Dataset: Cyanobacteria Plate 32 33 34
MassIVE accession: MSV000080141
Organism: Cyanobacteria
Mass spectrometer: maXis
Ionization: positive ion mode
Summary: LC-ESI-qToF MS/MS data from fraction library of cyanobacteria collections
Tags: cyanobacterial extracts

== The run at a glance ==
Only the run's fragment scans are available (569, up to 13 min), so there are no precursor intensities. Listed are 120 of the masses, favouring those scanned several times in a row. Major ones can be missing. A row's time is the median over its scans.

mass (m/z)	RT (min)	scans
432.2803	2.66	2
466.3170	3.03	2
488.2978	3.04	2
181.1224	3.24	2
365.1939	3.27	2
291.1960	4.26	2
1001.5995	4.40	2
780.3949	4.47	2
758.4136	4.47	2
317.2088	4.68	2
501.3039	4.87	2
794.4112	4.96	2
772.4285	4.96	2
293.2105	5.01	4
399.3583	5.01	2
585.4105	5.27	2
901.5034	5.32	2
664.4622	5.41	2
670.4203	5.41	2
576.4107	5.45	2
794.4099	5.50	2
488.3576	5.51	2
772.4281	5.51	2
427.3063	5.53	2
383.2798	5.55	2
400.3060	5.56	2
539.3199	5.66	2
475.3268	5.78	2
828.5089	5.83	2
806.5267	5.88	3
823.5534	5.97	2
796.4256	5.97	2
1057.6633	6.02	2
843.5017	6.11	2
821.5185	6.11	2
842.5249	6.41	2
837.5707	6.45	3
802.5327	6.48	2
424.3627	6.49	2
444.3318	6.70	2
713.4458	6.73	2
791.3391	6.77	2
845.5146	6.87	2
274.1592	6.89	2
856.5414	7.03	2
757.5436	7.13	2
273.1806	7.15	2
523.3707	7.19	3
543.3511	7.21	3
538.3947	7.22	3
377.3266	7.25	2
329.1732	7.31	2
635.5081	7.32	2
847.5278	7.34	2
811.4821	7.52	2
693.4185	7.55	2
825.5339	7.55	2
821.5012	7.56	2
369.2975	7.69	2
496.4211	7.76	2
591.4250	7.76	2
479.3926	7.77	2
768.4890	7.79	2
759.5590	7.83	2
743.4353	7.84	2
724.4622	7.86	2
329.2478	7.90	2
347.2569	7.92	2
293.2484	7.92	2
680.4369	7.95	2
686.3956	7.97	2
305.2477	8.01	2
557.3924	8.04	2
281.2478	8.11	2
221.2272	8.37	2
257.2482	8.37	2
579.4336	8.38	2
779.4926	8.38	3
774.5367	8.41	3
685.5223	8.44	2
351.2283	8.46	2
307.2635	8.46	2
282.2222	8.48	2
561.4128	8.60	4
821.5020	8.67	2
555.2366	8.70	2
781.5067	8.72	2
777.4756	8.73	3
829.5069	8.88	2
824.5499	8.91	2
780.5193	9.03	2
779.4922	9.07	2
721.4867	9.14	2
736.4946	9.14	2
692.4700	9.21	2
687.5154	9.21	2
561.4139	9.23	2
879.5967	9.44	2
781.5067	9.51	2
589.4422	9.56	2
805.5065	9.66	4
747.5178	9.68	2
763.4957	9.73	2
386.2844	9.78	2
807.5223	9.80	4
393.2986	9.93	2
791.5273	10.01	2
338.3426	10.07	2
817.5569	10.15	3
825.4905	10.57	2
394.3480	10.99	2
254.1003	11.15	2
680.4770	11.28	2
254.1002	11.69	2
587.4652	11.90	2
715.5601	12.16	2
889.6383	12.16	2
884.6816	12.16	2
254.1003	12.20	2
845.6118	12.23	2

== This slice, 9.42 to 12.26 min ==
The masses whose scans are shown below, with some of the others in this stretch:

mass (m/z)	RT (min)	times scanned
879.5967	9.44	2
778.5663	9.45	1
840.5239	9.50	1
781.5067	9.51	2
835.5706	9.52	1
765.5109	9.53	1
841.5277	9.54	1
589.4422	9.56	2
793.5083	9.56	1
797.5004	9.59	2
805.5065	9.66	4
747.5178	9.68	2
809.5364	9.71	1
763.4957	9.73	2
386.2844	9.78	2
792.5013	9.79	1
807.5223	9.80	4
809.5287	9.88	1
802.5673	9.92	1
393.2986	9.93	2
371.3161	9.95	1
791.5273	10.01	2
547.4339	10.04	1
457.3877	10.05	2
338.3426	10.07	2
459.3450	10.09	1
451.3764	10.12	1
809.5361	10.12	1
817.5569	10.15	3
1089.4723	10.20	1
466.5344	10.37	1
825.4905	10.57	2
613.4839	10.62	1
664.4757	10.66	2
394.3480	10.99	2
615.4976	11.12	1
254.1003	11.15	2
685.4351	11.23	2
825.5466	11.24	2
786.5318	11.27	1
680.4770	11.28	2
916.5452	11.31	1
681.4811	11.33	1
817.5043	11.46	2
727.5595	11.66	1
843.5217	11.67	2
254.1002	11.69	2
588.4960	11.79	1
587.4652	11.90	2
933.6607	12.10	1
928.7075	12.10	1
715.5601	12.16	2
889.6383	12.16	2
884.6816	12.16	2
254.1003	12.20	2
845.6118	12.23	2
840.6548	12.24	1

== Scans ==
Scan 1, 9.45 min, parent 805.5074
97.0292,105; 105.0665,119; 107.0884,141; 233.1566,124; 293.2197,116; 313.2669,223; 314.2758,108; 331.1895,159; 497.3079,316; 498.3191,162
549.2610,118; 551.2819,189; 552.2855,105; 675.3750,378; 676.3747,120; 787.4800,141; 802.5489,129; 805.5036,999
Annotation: Tentative composition C43H74NaO12+. A better scan would help confirm this. (p = 0.73).
Assigned peaks: 97.0292: C5H5O2+; 675.3750: C35H56NaO11+ loss of C8H18O; 676.3747: C35H57NaO11+•; 805.5036: C43H74NaO12+ (precursor)

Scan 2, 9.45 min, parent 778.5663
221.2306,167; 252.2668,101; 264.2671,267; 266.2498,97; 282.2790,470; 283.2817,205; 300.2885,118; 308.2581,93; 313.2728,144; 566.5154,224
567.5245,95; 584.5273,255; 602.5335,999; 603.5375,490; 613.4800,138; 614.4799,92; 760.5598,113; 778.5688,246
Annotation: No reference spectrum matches. No formula scored well. Neutral losses: C6H8O6 to 602.5335.

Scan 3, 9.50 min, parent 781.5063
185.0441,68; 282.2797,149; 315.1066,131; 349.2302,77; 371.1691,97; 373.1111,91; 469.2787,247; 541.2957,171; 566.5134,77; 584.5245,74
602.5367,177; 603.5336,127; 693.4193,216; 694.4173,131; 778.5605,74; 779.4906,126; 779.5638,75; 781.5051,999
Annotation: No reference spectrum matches. No formula scored well.

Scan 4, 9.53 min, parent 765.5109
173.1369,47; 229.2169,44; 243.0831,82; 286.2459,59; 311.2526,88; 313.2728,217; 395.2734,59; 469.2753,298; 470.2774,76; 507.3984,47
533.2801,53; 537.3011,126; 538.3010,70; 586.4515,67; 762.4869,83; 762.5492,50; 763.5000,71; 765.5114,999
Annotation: Tentative composition C43H73O11+. A better scan would help confirm this.

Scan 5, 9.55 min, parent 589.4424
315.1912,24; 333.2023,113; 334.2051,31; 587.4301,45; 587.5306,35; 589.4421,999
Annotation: Tentative composition C34H62NaO6+. A better scan would help confirm this. (p = 0.74).
Assigned peaks: 315.1912: C18H28NaO3+; 333.2023: C18H30NaO4+; 589.4421: C34H62NaO6+ (precursor)

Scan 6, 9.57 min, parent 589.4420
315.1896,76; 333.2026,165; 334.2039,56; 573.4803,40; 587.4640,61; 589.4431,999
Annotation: Tentative composition C34H62NaO6+. A better scan would help confirm this.

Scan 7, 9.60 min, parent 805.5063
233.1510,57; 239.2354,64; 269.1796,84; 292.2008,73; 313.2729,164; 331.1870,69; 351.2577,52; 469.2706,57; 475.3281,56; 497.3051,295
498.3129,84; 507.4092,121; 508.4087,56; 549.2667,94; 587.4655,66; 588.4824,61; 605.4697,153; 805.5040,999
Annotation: C43H74NaO12+; most likely C43H74O12 as [M+Na]+. No structure assigned. A better scan would help confirm this. (p = 0.73).
Assigned peaks: 233.1510: C13H22NaO2+; 239.2354: C16H31O+; 313.2729: C19H37O3+; 331.1870: C18H28NaO4+; 475.3281: C25H47O8+; 497.3051: C25H46NaO8+; 549.2667: C27H42NaO10+; 805.5040: C43H74NaO12+ (precursor)

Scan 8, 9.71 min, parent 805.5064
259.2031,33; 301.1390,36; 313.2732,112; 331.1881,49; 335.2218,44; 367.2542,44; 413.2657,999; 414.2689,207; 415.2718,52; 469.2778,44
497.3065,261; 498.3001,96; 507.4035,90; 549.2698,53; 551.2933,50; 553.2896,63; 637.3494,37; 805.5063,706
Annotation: Tentative composition C43H74NaO12+. A better scan would help confirm this. (p = 0.70).
Assigned peaks: 313.2732: C19H37O3+; 335.2218: C20H31O4+; 497.3065: C25H46NaO8+; 549.2698: C27H42NaO10+; 805.5063: C43H74NaO12+ (precursor)

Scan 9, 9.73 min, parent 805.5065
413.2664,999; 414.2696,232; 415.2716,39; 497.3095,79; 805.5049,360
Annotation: Tentative composition C43H74NaO12+. A better scan would help confirm this. (p = 0.68)

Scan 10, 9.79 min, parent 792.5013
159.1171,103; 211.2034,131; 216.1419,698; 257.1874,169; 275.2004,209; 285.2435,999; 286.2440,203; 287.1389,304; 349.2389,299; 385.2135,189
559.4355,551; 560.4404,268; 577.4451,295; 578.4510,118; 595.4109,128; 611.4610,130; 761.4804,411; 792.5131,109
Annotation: Tentative composition C40H75NO12P+. (p = 0.58).
Assigned peaks: 159.1171: C12H15+; 275.2004: C18H27O2+; 285.2435: C17H33O3+; 287.1389: C14H24O4P+; 349.2389: C21H33O4+; 559.4355: C35H59O5+; 577.4451: C35H61O6+; 595.4109: C34H60O6P+ loss of C6H15NO6; 761.4804: C39H72NO11P+•

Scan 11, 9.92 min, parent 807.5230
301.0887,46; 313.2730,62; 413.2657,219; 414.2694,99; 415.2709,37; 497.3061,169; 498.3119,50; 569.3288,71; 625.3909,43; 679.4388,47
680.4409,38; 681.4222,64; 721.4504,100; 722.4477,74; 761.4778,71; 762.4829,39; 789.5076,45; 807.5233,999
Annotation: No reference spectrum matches. No formula scored well. Neutral losses: H2O to 789.5076, C2H6O to 761.4778.

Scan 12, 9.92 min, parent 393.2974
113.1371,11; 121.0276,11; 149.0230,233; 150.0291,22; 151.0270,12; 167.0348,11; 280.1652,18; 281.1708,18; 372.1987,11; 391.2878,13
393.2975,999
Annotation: C22H42NaO4+; most likely C22H42O4 as [M+Na]+. No structure assigned.

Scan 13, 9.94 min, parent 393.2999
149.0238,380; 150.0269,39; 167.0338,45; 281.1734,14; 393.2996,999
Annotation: C22H42NaO4+; most likely C22H42O4 as [M+Na]+. No structure assigned.

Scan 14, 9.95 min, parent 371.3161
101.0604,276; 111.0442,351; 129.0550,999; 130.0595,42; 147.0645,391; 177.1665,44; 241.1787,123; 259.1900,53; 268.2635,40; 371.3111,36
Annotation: Appears at about the same time as scan 12, and together they fit one molecule, C22H42O4, as [M+Na]+ there and [M+H]+ here. Di(2-ethylhexyl) adipate, C22H42O4, [M+H]+, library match (level 2). SMILES CCCCC(CC)COC(=O)CCCCC(=O)OCC(CC)CCCC.
Assigned peaks: 101.0604: C5H9O2+; 111.0442: C6H7O2+; 129.0550: C6H9O3+; 147.0645: C6H11O4+; 241.1787: C14H25O3+ (*C(=O)CCCCC(=O)OCC(CC)CCCC); 259.1900: C14H27O4+ (*OC(=O)CCCCC(=O)OCC(CC)CCCC); 371.3111: C22H43O4+ (precursor)

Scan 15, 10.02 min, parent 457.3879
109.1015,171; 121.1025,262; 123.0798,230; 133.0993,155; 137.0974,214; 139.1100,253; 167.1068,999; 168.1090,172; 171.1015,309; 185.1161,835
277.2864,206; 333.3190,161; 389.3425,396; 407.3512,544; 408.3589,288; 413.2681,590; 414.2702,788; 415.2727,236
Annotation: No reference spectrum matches. No formula scored well. Low-mass fragments fit 109.1015 C8H13+.

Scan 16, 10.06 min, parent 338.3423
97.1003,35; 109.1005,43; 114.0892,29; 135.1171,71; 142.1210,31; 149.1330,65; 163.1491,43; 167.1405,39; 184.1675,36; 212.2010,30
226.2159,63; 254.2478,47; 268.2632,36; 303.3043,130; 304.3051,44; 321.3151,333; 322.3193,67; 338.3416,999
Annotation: A weak lead: FA 22:1 amide, C22H43NO, [M+H]+. (p = 0.62).
Assigned peaks: 97.1003: C7H13+; 109.1005: C8H13+; 135.1171: C10H15+; 149.1330: C11H17+; 163.1491: C12H19+; 212.2010: C13H26NO+ loss of C9H18; 226.2159: C14H28NO+ loss of C8H16; 254.2478: C16H32NO+ loss of C6H12; 268.2632: C17H34NO+ loss of C5H10; 303.3043: C22H39+ loss of H2O + NH3; 321.3151: C22H41O+ loss of NH3; 338.3416: C22H44NO+ (precursor)

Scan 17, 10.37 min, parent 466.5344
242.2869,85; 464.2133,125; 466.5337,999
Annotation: Ion formula C32H68N+; adduct and structure open. A better scan would help confirm this.

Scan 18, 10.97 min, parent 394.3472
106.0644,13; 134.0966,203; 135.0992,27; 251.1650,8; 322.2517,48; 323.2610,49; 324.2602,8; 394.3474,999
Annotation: Likely DODPA, CC(C)(C)CC(C)(C)c1ccc(Nc2ccc(C(C)(C)CC(C)(C)C)cc2)cc1 (C28H43N, [M+H]+). (p = 0.71).
Structure candidates for C28H43N [M+H]+, most likely first: DODPA, CC(C)(C)CC(C)(C)c1ccc(Nc2ccc(C(C)(C)CC(C)(C)C)cc2)cc1: 0.71; CCCCCC(C)(C)c1ccc(Nc2ccc(C(C)(C)CCCCC)cc2)cc1: 0.12; CCC(C)(C)C(C)(C)c1ccc(Nc2ccc(C(C)(C)C(C)(C)CC)cc2)cc1: 0.04; other: 0.13
Assigned peaks: 106.0644: C7H8N+; 134.0966: C9H12N+; 322.2517: C23H32N+ (*C(C)(C)c1ccc(Nc2ccc(C(C)(C)CC(C)(C)C)cc2)cc1); 323.2610: C23H33N+•; 394.3474: C28H44N+ (precursor)

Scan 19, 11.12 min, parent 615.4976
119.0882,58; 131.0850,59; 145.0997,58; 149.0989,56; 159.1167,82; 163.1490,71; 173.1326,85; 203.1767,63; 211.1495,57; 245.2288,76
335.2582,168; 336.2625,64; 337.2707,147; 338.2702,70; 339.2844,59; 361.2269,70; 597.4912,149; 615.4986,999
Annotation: Ion formula C39H67O5+; adduct and structure open. A better scan would help confirm this.

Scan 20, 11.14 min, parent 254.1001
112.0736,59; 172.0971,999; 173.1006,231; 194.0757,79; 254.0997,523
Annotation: Tentatively 2-[acetyl(2-acetyloxyethyl)amino]ethyl acetate, CC(=O)OCCN(CCOC(C)=O)C(C)=O or a related isomer (C10H17NO5, [M+Na]+). (p = 0.51).
Structure candidates for C10H17NO5 [M+Na]+, most likely first: 2-[acetyl(2-acetyloxyethyl)amino]ethyl acetate, CC(=O)OCCN(CCOC(C)=O)C(C)=O: 0.28; other: 0.72
Assigned peaks: 112.0736: C4H11NNaO+ loss of C6H6O4; 172.0971: C8H14NO3+ loss of C2H3NaO2; 254.0997: C10H17NNaO5+ (precursor)

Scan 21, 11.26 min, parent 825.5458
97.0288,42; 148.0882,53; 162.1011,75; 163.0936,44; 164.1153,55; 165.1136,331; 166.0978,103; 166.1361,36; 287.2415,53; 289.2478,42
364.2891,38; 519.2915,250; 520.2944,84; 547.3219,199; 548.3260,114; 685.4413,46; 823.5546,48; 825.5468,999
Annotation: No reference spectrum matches. No formula scored well. Low-mass fragments fit 97.0288 C5H5O2+.

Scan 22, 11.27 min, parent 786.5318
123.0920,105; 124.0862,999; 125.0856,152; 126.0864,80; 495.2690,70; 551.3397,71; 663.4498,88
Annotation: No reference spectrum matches. No formula scored well. Low-mass fragments fit 124.0862 C6H10N3+, 123.0920 C7H11N2+.

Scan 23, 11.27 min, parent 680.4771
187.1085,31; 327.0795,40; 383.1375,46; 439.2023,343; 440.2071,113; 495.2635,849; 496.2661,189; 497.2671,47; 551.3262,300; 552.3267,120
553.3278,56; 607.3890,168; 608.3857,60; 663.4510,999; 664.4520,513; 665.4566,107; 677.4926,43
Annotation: Tentative composition C42H67NO4P+. (p = 0.83).
Assigned peaks: 439.2023: C26H32O4P+; 495.2635: C30H40O4P+ loss of C12H27N; 551.3262: C34H48O4P+ loss of C8H19N; 607.3890: C38H56O4P+ loss of C4H11N; 608.3857: C37H55NO4P+ loss of C5H12; 663.4510: C42H64O4P+ loss of NH3; 664.4520: C41H63NO4P+ loss of CH4

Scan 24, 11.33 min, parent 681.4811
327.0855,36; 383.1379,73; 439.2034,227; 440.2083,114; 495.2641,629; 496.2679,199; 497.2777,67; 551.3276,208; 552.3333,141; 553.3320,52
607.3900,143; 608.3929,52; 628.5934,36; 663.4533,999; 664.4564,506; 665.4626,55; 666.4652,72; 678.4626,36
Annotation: Likely Tris(2,4-di-tert-butylphenyl)phosphate, CC(C)(C)c1ccc(OP(=O)(Oc2ccc(C(C)(C)C)cc2C(C)(C)C)Oc2ccc(C(C)(C)C)cc2C(C)(C)C)c(C(C)(C)C)c1 (C42H63O4P, [M+NH4]+). What was isolated is the M+1 isotope of that ion. (p = 0.72)

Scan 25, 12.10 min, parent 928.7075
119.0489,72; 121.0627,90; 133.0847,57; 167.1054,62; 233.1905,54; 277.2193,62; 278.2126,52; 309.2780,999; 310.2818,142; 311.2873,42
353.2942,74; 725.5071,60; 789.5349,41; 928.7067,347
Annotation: Tentative composition C52H98NO12+. (p = 0.65).
Structure candidates for C52H94O12 [M+NH4]+, most likely first: CCCCCCCCC=CCCCCCCCC(=O)OCCOCCOCCOCCOCCOCCOCCOCCOCCOCCOc1ccc(CCCCCCCC)cc1 (in silico): 0.14; other: 0.86
Assigned peaks: 119.0489: C8H7O+; 233.1905: C16H25O+; 278.2126: C17H28NO2+; 309.2780: C20H37O2+; 928.7067: C52H98NO12+ (precursor)

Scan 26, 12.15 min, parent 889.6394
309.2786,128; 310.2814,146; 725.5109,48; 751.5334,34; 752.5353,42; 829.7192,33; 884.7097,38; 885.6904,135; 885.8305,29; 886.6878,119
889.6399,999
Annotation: Tentative composition C50H90NaO11+. This ion alone may not settle the call.

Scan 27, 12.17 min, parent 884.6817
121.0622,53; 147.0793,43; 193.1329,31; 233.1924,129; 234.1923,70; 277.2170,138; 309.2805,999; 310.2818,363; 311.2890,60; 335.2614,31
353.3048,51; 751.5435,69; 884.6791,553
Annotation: C50H94NO11+; most likely C50H90O11 as [M+NH4]+. No structure assigned. (p = 0.80). Class: Benzene and substituted derivatives.
Structure candidates for C50H90O11 [M+NH4]+, most likely first: CCCCCCCCC=CCCCCCCCC(=O)OCCOCCOCCOCCOCCOCCOCCOCCOCCOc1ccc(CCCCCCCC)cc1 (in silico): 0.20; other: 0.80
Assigned peaks: 147.0793: C10H11O+; 277.2170: C18H29O2+; 309.2805: C20H37O2+; 353.3048: C22H41O3+; 884.6791: C50H94NO11+ (precursor)

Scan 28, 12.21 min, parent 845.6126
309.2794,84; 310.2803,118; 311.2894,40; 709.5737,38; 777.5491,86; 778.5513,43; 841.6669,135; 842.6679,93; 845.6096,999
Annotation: Tentative composition C48H86NaO10+. This ion alone may not settle the call.

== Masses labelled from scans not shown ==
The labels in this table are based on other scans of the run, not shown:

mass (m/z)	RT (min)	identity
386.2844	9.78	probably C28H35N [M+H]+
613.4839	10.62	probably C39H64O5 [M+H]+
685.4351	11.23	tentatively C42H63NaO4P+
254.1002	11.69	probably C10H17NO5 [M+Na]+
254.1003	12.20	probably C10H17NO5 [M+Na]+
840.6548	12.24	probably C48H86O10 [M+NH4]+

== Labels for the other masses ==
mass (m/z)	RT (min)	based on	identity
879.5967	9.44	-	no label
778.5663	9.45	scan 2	no label
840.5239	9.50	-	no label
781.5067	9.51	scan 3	no label
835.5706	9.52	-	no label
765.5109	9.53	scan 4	tentatively C43H73O11+
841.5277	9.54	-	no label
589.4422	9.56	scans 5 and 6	tentatively C34H62NaO6+
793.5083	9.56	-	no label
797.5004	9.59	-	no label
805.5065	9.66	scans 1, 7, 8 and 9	probably C43H74O12 [M+Na]+
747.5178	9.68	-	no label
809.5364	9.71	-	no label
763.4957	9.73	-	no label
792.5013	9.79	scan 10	tentatively C40H75NO12P+
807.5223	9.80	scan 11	no label
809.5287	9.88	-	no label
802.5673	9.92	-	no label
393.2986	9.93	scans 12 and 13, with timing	probably [M+Na]+ of the molecule that gives 371.3161 (putatively Di(2-ethylhexyl) adipate), usually a lab contaminant
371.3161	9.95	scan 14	putatively Di(2-ethylhexyl) adipate, C22H42O4 [M+H]+, usually a lab contaminant
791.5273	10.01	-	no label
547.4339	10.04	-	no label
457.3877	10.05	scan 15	no label
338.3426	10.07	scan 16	tentatively FA 22:1 amide, C22H43NO [M+H]+, usually a lab contaminant
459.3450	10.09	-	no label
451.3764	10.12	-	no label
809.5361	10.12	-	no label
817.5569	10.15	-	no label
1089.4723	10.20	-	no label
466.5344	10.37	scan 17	probably C32H68N+
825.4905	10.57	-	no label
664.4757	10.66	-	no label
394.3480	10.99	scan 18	likely DODPA, C28H43N [M+H]+, usually a lab contaminant
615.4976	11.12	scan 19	probably C39H67O5+
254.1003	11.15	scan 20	tentatively 2-[acetyl(2-acetyloxyethyl)amino]ethyl acetate or an isomer, C10H17NO5 [M+Na]+, usually a lab contaminant
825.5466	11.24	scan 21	no label
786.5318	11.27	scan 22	no label
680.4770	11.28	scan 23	tentatively C42H67NO4P+
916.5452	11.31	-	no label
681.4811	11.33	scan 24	perhaps an isotope peak of C42H67NO4P+
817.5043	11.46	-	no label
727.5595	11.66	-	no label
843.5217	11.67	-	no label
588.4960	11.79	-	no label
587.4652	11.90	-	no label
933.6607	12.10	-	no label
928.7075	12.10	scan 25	tentatively C52H98NO12+
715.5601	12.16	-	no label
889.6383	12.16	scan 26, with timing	probably [M+Na]+ of the molecule that gives 884.6816 (C50H90O11)
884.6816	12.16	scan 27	probably C50H90O11 [M+NH4]+
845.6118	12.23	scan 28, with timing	probably [M+Na]+ of the molecule that gives 840.6548 (C48H86O10)

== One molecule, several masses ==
- At 9.95 min, 2 masses probably come from one molecule, putatively Di(2-ethylhexyl) adipate (C22H42O4), usually a lab contaminant: 371.3161 [M+H]+ and 393.2986 [M+Na]+.
- At 12.16 min, 2 masses probably come from one molecule, C50H90O11: 884.6816 [M+NH4]+ and 889.6383 [M+Na]+.
- At 12.24 min, 2 masses probably come from one molecule, C48H86O10: 840.6548 [M+NH4]+ and 845.6118 [M+Na]+.